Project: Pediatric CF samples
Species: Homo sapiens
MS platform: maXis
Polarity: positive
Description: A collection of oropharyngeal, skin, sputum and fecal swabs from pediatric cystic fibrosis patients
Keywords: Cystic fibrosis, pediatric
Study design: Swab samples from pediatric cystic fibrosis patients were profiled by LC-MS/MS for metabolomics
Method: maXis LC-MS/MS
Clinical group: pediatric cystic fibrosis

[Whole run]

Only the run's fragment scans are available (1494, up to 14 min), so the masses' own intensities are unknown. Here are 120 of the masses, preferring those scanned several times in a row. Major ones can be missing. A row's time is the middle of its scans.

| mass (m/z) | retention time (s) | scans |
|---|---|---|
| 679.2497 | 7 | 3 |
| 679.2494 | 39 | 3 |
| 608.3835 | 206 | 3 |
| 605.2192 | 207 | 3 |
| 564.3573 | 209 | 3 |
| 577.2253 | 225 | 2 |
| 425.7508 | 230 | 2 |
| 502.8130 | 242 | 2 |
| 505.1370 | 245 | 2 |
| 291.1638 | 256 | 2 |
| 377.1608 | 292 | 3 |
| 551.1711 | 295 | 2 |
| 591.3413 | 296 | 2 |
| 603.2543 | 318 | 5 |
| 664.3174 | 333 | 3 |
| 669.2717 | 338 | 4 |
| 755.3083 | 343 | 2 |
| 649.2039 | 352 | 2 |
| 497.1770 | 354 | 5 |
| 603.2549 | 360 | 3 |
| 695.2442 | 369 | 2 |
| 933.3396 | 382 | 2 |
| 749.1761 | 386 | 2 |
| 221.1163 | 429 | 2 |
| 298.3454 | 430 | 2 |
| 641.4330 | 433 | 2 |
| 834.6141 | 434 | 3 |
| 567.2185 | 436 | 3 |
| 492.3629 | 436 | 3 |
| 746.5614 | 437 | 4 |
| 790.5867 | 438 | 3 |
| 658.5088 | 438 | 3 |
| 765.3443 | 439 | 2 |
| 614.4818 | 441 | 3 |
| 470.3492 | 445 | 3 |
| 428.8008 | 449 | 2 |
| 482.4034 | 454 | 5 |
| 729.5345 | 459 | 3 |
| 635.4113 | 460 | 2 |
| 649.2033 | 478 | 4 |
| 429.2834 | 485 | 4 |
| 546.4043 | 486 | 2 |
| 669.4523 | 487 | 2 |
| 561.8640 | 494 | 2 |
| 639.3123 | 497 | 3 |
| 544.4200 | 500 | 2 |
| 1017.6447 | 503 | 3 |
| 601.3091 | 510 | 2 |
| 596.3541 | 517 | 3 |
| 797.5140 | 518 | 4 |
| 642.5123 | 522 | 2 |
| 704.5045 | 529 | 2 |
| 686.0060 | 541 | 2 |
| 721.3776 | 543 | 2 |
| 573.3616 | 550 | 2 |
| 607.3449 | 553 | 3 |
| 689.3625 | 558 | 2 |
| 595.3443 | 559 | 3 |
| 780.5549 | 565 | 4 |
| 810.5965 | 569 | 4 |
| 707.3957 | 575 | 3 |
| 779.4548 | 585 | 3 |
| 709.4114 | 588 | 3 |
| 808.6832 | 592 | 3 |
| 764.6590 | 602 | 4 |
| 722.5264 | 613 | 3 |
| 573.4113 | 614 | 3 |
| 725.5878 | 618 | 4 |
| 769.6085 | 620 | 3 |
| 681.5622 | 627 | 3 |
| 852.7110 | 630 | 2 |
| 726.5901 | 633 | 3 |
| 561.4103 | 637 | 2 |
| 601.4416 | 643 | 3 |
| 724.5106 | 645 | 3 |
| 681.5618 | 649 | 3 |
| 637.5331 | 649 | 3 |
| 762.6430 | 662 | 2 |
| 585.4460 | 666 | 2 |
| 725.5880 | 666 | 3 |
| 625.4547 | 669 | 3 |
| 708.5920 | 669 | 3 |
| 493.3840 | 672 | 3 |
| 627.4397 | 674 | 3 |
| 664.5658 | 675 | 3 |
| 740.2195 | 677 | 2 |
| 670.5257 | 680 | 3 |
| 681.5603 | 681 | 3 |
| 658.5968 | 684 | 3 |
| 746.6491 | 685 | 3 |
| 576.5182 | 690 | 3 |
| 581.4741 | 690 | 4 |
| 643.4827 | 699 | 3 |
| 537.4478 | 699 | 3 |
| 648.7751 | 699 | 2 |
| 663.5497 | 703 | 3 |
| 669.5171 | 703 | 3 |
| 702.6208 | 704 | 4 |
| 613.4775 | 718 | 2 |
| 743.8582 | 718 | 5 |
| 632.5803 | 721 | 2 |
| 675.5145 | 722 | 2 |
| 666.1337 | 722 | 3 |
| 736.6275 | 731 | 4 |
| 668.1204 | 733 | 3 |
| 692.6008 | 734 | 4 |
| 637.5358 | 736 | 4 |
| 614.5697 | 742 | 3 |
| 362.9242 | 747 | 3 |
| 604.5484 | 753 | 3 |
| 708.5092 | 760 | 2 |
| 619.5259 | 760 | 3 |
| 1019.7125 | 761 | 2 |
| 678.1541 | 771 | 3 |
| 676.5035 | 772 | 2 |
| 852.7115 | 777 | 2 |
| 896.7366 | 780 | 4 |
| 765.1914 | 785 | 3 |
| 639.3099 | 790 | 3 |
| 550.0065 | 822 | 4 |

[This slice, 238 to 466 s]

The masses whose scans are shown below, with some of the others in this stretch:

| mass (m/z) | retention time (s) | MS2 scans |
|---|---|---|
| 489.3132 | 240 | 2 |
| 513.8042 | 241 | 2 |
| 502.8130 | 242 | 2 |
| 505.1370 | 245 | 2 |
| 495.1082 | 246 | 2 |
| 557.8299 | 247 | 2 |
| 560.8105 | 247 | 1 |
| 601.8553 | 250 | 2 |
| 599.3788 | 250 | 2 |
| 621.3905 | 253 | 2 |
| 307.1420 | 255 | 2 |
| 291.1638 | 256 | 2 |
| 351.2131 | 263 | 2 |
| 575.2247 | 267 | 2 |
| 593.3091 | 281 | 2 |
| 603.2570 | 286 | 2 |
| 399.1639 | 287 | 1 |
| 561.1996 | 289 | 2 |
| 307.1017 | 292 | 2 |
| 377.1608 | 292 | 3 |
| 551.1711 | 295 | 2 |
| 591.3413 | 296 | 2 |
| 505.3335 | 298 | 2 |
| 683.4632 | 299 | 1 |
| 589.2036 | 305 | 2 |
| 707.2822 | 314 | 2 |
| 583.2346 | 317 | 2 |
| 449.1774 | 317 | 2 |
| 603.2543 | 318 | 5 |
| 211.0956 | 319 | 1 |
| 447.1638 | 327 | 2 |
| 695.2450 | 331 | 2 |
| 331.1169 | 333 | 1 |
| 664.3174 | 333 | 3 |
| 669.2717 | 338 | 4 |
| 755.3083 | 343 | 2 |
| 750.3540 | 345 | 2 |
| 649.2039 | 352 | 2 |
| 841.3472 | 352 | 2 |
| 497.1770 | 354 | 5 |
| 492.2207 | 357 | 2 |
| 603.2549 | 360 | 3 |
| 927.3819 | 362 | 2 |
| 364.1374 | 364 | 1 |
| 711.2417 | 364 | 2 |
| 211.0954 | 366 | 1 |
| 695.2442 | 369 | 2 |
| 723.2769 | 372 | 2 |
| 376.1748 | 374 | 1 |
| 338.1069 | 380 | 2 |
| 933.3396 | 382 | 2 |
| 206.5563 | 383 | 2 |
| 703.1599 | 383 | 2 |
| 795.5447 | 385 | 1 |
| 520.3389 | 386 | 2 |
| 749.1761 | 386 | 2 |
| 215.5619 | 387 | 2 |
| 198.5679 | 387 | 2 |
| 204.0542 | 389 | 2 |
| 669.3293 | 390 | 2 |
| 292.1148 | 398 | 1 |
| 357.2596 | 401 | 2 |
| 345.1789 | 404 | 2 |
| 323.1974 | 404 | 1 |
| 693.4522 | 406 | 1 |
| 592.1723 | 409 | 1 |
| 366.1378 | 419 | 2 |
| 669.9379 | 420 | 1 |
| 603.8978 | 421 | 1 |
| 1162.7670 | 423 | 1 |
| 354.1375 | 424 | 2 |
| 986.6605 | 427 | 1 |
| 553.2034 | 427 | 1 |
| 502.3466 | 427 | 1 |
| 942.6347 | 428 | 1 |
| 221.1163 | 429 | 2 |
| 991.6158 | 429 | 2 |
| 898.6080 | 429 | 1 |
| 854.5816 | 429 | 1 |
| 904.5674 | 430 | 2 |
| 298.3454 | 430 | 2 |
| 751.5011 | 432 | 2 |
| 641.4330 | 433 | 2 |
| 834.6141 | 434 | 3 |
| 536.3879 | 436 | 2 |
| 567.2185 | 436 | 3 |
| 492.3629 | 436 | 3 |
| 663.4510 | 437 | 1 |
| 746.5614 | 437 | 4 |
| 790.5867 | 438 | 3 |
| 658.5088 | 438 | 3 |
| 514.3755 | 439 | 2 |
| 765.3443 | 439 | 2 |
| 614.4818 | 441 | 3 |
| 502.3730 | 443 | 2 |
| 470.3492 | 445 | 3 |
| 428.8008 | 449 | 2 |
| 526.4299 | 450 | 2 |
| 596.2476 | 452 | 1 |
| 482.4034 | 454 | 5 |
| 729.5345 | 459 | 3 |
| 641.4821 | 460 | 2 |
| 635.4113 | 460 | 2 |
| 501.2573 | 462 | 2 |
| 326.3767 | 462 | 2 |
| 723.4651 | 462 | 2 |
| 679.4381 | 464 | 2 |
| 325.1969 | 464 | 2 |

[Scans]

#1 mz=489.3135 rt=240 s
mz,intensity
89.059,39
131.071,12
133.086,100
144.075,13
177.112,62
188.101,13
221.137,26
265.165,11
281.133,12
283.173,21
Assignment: Small ions: 133.086 C6H13O3+, 89.059 C4H9O2+. Commonly read as 133.086 (polyethylene glycol unit), 89.059 (polyethylene glycol unit), though other structures fit.

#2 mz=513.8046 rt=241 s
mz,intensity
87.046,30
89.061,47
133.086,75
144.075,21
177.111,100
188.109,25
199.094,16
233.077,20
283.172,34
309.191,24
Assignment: Small ions: 133.086 C6H13O3+. Commonly read as 133.086 (polyethylene glycol unit), though other structures fit.

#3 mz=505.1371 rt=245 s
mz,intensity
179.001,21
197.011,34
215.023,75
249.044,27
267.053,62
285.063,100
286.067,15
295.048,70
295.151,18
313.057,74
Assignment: Candidate ion formulas, none certain: C22H25N4O8S+, score 0.09.

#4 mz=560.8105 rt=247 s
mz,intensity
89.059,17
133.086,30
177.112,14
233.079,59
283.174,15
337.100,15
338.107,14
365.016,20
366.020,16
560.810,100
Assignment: Small ions: 133.086 C6H13O3+, 89.059 C4H9O2+. Commonly read as 133.086 (polyethylene glycol unit), 89.059 (polyethylene glycol unit), though other structures fit.

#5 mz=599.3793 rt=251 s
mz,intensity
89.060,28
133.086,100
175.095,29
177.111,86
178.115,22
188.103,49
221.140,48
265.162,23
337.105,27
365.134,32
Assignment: Tentative composition C32H55O10+. A better scan would help confirm this.

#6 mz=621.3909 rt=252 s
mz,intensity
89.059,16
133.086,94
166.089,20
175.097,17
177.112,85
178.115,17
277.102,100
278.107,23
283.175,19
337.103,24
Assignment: Small ions: 133.086 C6H13O3+, 89.059 C4H9O2+. Commonly read as 133.086 (polyethylene glycol unit), 89.059 (polyethylene glycol unit), though other structures fit.

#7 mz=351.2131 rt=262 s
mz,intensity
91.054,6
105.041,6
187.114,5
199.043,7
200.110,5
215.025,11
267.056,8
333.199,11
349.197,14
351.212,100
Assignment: Tentative composition C18H32NaO5+. The call may need more than this one scan.

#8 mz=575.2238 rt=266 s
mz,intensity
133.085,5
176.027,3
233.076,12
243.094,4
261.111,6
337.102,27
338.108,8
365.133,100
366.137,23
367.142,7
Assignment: Ion C31H36NaO9+, likely [M+Na]+ of C31H36O9; structure open. A better scan would help confirm this. (p = 0.74).
Annotated peaks: 261.111 = C15H17O4+; 365.133 = C20H22NaO5+

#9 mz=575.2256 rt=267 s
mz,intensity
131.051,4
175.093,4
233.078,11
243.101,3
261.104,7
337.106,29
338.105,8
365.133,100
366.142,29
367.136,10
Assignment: Tentative composition C31H36NaO9+. A better scan would help confirm this. (p = 0.70).
Annotated peaks: 233.078 = C11H14NaO4+; 337.106 = C20H17O5+; 365.133 = C20H22NaO5+; 366.142 = C20H23NaO5+•; 367.136 = C16H24NaO8+

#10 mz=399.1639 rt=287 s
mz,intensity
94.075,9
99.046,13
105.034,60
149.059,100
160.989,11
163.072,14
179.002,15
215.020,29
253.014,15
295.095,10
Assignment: Tentative composition C19H27O9+. This ion alone may not settle the call.

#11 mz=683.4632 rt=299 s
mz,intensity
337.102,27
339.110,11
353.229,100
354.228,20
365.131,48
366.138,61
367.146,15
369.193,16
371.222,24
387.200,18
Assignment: No annotation.

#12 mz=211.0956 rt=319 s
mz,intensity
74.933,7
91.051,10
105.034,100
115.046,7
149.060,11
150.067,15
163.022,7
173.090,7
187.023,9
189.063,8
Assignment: Ion C11H15O4+, likely [M+H]+ of C11H14O4; structure open. (p = 0.93). Likely class: Benzene and substituted derivatives.
Candidates for C11H14O4 [M+H]+, with the chance of each: 2-(2-Hydroxyethoxy)ethyl benzoate, O=C(OCCOCCO)c1ccccc1, p=0.46; not listed, p=0.54
Annotated peaks: 105.034 = C7H5O+ (loss of C4H10O3); 149.060 = C9H9O2+ (loss of C2H6O2); 150.067 = C9H10O2+•

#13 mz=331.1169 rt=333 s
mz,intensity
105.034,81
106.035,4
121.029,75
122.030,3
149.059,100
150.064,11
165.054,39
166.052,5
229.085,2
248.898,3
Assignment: Ion C18H19O6+, likely [M+H]+ of C18H18O6; structure open. (p = 0.98). Likely class: Benzene and substituted derivatives.
Candidates for C18H18O6 [M+H]+, with the chance of each: O=C(OCCOCCOC(=O)c1ccc(O)cc1)c1ccccc1 (in silico), p=0.17; O=C(OCCOCCOC(=O)c1ccccc1O)c1ccccc1 (in silico), p=0.06; not listed, p=0.77
Annotated peaks: 105.034 = C7H5O+; 121.029 = C7H5O2+; 149.059 = C9H9O2+ (loss of C9H10O4); 165.054 = C9H9O3+ (loss of C9H10O3)

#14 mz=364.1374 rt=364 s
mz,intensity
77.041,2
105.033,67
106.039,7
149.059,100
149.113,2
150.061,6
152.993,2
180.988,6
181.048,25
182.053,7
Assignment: Tentative composition C18H22NO7+. This ion alone may not settle the call. (p = 0.80).
Annotated peaks: 105.033 = C7H5O+; 149.059 = C9H9O2+

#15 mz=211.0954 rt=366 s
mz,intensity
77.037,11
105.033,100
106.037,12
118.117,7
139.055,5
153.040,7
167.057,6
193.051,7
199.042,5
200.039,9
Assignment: Ion C11H15O4+, likely [M+H]+ of C11H14O4; structure open. A better scan would help confirm this. (p = 0.76).
Candidates for C11H14O4 [M+H]+, with the chance of each: 2-(2-Hydroxyethoxy)ethyl benzoate, O=C(OCCOCCO)c1ccccc1, p=0.27; not listed, p=0.73
Annotated peaks: 105.033 = C7H5O+ (loss of C4H10O3); 139.055 = C11H7+

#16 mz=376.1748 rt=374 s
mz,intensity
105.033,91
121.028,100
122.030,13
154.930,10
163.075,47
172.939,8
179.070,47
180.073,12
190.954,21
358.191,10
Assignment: Composition C20H26NO6+; not identified further. (p = 0.97). Likely class: Benzene and substituted derivatives.
Annotated peaks: 105.033 = C7H5O+; 121.028 = C7H5O2+; 163.075 = C10H11O2+; 179.070 = C10H11O3+ (loss of C10H15NO3)

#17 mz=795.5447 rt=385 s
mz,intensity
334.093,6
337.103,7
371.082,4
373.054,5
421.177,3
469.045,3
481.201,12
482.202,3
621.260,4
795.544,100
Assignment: Unknown.

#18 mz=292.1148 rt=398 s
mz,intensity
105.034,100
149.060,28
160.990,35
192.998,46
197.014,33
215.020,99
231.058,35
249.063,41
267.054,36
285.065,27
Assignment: Tentative composition C13H19NNaO5+. The call may need more than this one scan. Much of the strong signal is not assigned to this ion.

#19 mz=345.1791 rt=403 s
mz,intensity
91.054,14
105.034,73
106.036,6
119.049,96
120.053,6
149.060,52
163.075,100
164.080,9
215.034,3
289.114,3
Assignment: Ion C15H31NaO5P+, likely [M+Na]+ of C15H31O5P; structure open. (p = 0.72). Likely class: Organic phosphonic acids and derivatives. This ion alone may not settle the call.
Annotated peaks: 91.054 = C7H7+; 105.034 = C7H5O+; 119.049 = C8H7O+; 149.060 = C9H9O2+; 163.075 = C10H11O2+

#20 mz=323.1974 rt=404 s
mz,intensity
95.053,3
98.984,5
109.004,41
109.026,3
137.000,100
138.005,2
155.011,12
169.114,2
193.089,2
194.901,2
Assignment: Elutes with scan 19, and together they fit one molecule, C15H31O5P, as [M+Na]+ there and [M+H]+ here. So this ion is probably C15H32O5P+.
Candidates for C15H31O5P [M+H]+, with the chance of each: butyl 3-dibutoxyphosphorylpropanoate, CCCCOC(=O)CCP(=O)(OCCCC)OCCCC, p=0.49; not listed, p=0.51
Annotated peaks: 98.984 = H4O4P+; 109.004 = C2H6O3P+; 137.000 = C3H6O4P+ (loss of C12H26O); 155.011 = C3H8O5P+ (loss of C12H24)

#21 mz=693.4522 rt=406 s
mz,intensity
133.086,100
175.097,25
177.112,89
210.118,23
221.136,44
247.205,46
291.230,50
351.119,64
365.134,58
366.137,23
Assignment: Not annotated.

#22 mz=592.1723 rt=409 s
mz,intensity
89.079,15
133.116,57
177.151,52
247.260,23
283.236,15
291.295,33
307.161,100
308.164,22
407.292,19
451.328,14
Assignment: Unknown.

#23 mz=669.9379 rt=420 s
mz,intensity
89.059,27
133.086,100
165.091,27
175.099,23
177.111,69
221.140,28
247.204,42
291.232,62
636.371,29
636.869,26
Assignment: Small ions: 133.086 C6H13O3+, 89.059 C4H9O2+. Commonly read as 133.086 (polyethylene glycol unit), 89.059 (polyethylene glycol unit), though other structures fit.

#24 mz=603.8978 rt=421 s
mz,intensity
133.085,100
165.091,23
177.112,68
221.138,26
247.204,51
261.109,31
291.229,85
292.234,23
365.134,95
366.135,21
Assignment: Not annotated.

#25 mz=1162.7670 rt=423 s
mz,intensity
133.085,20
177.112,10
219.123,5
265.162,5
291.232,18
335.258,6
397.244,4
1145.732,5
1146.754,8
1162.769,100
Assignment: Unassigned.

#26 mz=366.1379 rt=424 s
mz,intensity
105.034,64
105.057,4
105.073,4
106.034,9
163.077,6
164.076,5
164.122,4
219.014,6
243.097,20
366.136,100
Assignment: Tentative composition C14H24NO10+. May be an in-source fragment.

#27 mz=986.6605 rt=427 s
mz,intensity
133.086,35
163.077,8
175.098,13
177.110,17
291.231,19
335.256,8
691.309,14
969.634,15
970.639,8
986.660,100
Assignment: Tentative composition C49H96NO18+. (p = 0.55).
Annotated peaks: 133.086 = C6H13O3+; 175.098 = C11H13NO+•; 291.231 = C19H31O2+; 335.256 = C21H35O3+; 969.634 = C49H93O18+ (loss of NH3); 986.660 = precursor

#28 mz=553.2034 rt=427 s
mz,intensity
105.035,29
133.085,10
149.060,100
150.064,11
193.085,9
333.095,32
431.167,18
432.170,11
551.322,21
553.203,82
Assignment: Ion C28H34NaO10+, likely [M+Na]+ of C28H34O10; structure open. (p = 0.72).
Annotated peaks: 133.085 = C6H13O3+; 149.060 = C9H9O2+; 193.085 = C11H13O3+; 553.203 = precursor

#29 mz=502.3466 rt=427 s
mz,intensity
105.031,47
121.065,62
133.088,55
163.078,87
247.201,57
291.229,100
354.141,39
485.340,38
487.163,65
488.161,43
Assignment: No annotation.

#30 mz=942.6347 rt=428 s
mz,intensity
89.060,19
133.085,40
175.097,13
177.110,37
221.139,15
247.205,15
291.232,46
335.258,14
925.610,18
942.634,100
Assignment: Precursor loses NH3 to 925.610. Small ions: 89.060 C4H9O2+. Commonly read as 89.060 (polyethylene glycol unit), though other structures fit.

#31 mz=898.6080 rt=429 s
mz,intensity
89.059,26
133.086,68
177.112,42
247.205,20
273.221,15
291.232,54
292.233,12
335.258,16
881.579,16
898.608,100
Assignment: [M+NH4]+ of C45H84O16; best candidate, uncertain: CCCCCCCCCc1ccc(OCCOCCOCCOCCOCCOCCOCCOCCOCCOCCOCCOCCOCCOCCOCCO)cc1. A better scan would help confirm this. (p = 0.62).
Candidates for C45H84O16 [M+NH4]+, with the chance of each: CCCCCCCCCc1ccc(OCCOCCOCCOCCOCCOCCOCCOCCOCCOCCOCCOCCOCCOCCOCCO)cc1, p=0.62; not listed, p=0.38
Annotated peaks: 89.059 = C4H9O2+; 133.086 = C6H13O3+; 177.112 = C8H17O4+; 247.205 = C17H27O+; 273.221 = C19H29O+; 291.232 = C19H31O2+; 335.258 = C21H35O3+; 881.579 = C45H85O16+ (loss of NH3); 898.608 = precursor

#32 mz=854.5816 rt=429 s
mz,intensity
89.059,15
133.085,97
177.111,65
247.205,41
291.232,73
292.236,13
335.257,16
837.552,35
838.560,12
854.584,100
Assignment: Ion C43H84NO15+, likely [M+NH4]+ of C43H80O15; structure open. (p = 0.75).
Candidates for C43H80O15 [M+NH4]+, with the chance of each: CCCCCCCCCc1ccc(OCCOCCOCCOCCOCCOCCOCCOCCOCCOCCOCCOCCOCCOCCO)cc1, p=0.41; CCCCCCC(C)(C)c1ccc(OCCOCCOCCOCCOCCOCCOCCOCCOCCOCCOCCOCCOCCOCCO)cc1, p=0.19; not listed, p=0.40
Annotated peaks: 89.059 = C4H9O2+; 133.085 = C6H13O3+; 177.111 = C8H17O4+; 247.205 = C17H27O+; 291.232 = C19H31O2+; 335.257 = C21H35O3+; 837.552 = C43H81O15+ (loss of NH3); 854.584 = precursor

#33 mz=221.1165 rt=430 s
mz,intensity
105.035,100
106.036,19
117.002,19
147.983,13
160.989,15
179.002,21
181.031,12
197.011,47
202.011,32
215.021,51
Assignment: Composition C13H17O3+; not identified further. A better scan would help confirm this. Much of the strong signal is not assigned to this ion.

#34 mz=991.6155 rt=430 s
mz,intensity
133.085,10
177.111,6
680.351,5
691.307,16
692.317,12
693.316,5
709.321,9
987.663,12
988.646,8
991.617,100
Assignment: Tentative composition C49H92NaO18+. This ion alone may not settle the call.

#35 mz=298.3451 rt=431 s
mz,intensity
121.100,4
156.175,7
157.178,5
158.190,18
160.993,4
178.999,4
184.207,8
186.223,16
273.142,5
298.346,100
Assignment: Tentative composition C20H44N+.

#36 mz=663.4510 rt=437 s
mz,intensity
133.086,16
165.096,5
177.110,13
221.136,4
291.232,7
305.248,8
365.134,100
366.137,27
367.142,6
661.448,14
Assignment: Tentative composition C42H64O4P+. The call may need more than this one scan.

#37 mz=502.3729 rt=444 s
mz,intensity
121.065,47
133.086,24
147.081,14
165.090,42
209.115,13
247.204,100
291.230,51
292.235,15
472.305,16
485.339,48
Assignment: Composition C27H52NO7+; not identified further. (p = 0.96).
Candidates for C27H48O7 [M+NH4]+, with the chance of each: CCCCCCCCCc1ccc(OCCOCCOCCOCCOCCOCCO)cc1, p=0.38; CCCCCCCCCc1ccccc1OCCOCCOCCOCCOCCOCCO, p=0.23; not listed, p=0.39
Annotated peaks: 121.065 = C8H9O+; 165.090 = C10H13O2+; 247.204 = C17H27O+

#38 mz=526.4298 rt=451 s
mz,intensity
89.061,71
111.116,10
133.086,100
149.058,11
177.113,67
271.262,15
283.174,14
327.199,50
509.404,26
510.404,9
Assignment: Ion C27H60NO8+, likely [M+NH4]+ of C27H56O8; structure open. (p = 0.93). Likely class: Organooxygen compounds.
Candidates for C27H56O8 [M+NH4]+, with the chance of each: CCCCCCCCCCCCCOCCOCCOCCOCCOCCOCCOCCO, p=0.19; CCCCCCCCCCCC(C)OCCOCCOCCOCCOCCOCCOCCO (in silico), p=0.10; not listed, p=0.71
Annotated peaks: 111.116 = C8H15+; 271.262 = C17H35O2+; 283.174 = C12H27O7+; 327.199 = C14H31O8+ (loss of C13H29N); 509.404 = C27H57O8+ (loss of NH3)

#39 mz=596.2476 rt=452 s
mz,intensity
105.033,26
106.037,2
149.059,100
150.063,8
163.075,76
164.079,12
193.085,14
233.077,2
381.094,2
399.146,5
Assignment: Ion C32H38NO10+, likely [M+NH4]+ of C32H34O10; structure open. (p = 0.90).
Annotated peaks: 105.033 = C7H5O+; 149.059 = C9H9O2+; 163.075 = C10H11O2+; 193.085 = C11H13O3+

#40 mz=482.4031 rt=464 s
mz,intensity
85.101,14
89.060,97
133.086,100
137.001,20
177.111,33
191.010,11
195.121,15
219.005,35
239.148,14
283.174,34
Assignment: Ion C25H56NO7+, likely [M+NH4]+ of C25H52O7; structure open. (p = 0.93). Likely class: Organooxygen compounds.
Candidates for C25H52O7 [M+NH4]+, with the chance of each: CCCCCCCCCCCCCOCCOCCOCCOCCOCCOCCO, p=0.21; CC(C)CCCCCCCCCCOCCOCCOCCOCCOCCOCCO, p=0.07; not listed, p=0.72
Annotated peaks: 85.101 = C6H13+; 195.121 = C8H19O5+; 239.148 = C10H23O6+; 283.174 = C12H27O7+ (loss of C13H29N)

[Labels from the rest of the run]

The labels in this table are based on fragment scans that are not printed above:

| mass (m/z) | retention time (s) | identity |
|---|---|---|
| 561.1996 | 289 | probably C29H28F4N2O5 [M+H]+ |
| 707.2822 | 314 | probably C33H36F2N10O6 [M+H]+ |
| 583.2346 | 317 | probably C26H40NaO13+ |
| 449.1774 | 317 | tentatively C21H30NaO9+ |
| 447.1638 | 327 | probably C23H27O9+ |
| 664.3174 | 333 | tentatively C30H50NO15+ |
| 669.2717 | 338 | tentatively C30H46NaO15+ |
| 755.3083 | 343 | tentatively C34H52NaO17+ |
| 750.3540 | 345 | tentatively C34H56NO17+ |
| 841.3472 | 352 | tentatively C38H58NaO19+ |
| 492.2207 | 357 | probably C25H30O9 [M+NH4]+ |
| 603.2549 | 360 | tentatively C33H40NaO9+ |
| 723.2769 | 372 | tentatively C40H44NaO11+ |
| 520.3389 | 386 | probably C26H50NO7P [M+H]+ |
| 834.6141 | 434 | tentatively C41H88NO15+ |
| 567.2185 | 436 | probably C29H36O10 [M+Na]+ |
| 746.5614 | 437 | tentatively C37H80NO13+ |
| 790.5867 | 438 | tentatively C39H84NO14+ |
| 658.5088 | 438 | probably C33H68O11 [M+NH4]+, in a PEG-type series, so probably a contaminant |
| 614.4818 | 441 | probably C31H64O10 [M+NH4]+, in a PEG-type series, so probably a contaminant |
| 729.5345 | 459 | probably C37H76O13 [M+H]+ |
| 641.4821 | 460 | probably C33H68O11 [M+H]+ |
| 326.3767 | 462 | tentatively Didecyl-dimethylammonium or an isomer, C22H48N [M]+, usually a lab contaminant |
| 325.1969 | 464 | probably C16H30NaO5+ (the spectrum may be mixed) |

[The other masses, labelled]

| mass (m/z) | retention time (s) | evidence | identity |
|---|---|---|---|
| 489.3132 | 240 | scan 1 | unknown |
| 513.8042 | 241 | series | likely a PEG-type polymer or detergent, one of a series with steps of C2H4O |
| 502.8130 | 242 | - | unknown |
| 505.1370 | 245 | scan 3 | unknown |
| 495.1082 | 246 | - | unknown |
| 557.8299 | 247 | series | likely a PEG-type polymer or detergent, one of a series with steps of C2H4O |
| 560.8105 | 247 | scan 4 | unknown |
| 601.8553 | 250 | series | likely a PEG-type polymer or detergent, one of a series with steps of C2H4O |
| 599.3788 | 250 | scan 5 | tentatively C32H55O10+, in a PEG-type series, so probably a contaminant |
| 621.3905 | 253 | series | likely a PEG-type polymer or detergent, one of a series with steps of C2H4O |
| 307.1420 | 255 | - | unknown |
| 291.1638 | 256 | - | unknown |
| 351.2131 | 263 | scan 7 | tentatively C18H32NaO5+ |
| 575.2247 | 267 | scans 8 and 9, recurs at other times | probably C31H36O9 [M+Na]+ (perhaps background, or a peak's tail) |
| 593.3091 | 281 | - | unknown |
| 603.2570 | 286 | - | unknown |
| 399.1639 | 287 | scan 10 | tentatively C19H27O9+ |
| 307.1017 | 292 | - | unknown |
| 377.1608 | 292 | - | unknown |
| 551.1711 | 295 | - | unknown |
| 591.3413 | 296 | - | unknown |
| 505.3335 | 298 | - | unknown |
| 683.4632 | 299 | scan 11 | unknown |
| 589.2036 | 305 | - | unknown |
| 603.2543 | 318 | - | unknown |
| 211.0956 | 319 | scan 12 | probably C11H14O4 [M+H]+ |
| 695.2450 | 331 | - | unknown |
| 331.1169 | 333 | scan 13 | probably C18H18O6 [M+H]+ |
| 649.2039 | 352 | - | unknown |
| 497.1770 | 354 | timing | probably [M+Na]+ of the molecule that gives 492.2207 (C25H30O9) |
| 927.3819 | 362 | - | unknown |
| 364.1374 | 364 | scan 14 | tentatively C18H22NO7+ |
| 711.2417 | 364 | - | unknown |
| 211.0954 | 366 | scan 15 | probably C11H14O4 [M+H]+ |
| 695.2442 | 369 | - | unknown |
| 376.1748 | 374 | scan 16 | C20H26NO6+ |
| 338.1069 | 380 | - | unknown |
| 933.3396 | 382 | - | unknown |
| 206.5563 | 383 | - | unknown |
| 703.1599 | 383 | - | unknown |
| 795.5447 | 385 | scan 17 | unknown |
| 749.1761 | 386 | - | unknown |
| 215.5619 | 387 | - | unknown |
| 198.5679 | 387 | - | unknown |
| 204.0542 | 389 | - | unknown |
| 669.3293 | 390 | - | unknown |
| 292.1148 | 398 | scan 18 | tentatively C13H19NNaO5+ (the spectrum may be mixed) |
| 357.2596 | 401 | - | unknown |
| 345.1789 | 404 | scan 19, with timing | probably [M+Na]+ of the molecule that gives 323.1974 (C15H31O5P) |
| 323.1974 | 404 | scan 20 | probably C15H31O5P [M+H]+ |
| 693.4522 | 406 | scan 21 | unknown |
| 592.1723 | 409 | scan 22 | unknown |
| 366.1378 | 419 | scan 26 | tentatively C14H24NO10+ |
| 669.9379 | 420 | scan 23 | unknown |
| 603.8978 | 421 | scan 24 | unknown |
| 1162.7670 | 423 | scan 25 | unknown |
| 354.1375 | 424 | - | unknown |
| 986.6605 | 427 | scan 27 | tentatively C49H96NO18+ |
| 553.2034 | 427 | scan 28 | probably C28H34O10 [M+Na]+ |
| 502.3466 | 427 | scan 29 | unknown |
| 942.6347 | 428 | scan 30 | unknown |
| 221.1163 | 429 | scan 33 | probably C13H17O3+ (the spectrum may be mixed) |
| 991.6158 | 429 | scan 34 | tentatively C49H92NaO18+ |
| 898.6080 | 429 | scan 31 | tentatively CCCCCCCCCc1ccc(OCCOCCOCCOCCOCCOCCOCCOCCOCCOCCOCCOCCOCCOCCOCCO)cc1, C45H84O16 [M+NH4]+, usually a lab contaminant |
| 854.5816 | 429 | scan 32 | probably C43H80O15 [M+NH4]+ |
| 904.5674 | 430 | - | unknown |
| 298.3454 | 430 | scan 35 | tentatively C20H44N+ |
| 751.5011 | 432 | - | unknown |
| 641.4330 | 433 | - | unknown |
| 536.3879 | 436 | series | likely a PEG-type polymer or detergent, one of a series with steps of C2H4O |
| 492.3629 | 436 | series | likely a PEG-type polymer or detergent, one of a series with steps of C2H4O |
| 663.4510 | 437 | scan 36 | tentatively C42H64O4P+ |
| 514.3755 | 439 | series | likely a PEG-type polymer or detergent, one of a series with steps of C2H4O |
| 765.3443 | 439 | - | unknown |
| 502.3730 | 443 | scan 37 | C27H52NO7+ |
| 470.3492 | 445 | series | likely a PEG-type polymer or detergent, one of a series with steps of C2H4O |
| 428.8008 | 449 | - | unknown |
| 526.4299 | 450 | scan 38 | probably C27H56O8 [M+NH4]+, in a PEG-type series, so probably a contaminant |
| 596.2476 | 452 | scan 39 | probably C32H34O10 [M+NH4]+ |
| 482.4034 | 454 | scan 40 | probably C25H52O7 [M+NH4]+, in a PEG-type series, so probably a contaminant |
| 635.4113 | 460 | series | likely a PEG-type polymer or detergent, one of a series with steps of C2H4O |
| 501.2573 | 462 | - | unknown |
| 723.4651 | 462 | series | likely a PEG-type polymer or detergent, one of a series with steps of C2H4O |
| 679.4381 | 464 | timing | probably [M+K]+ of the molecule that gives 641.4821 (C33H68O11) |

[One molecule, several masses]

- At 357 s, 2 masses probably come from one molecule, C25H30O9: 492.2207 [M+NH4]+ and 497.1770 [M+Na]+.
- At 404 s, 2 masses probably come from one molecule, C15H31O5P: 323.1974 [M+H]+ and 345.1789 [M+Na]+.
- At 460 s, 2 masses probably come from one molecule, C33H68O11: 641.4821 [M+H]+ and 679.4381 [M+K]+.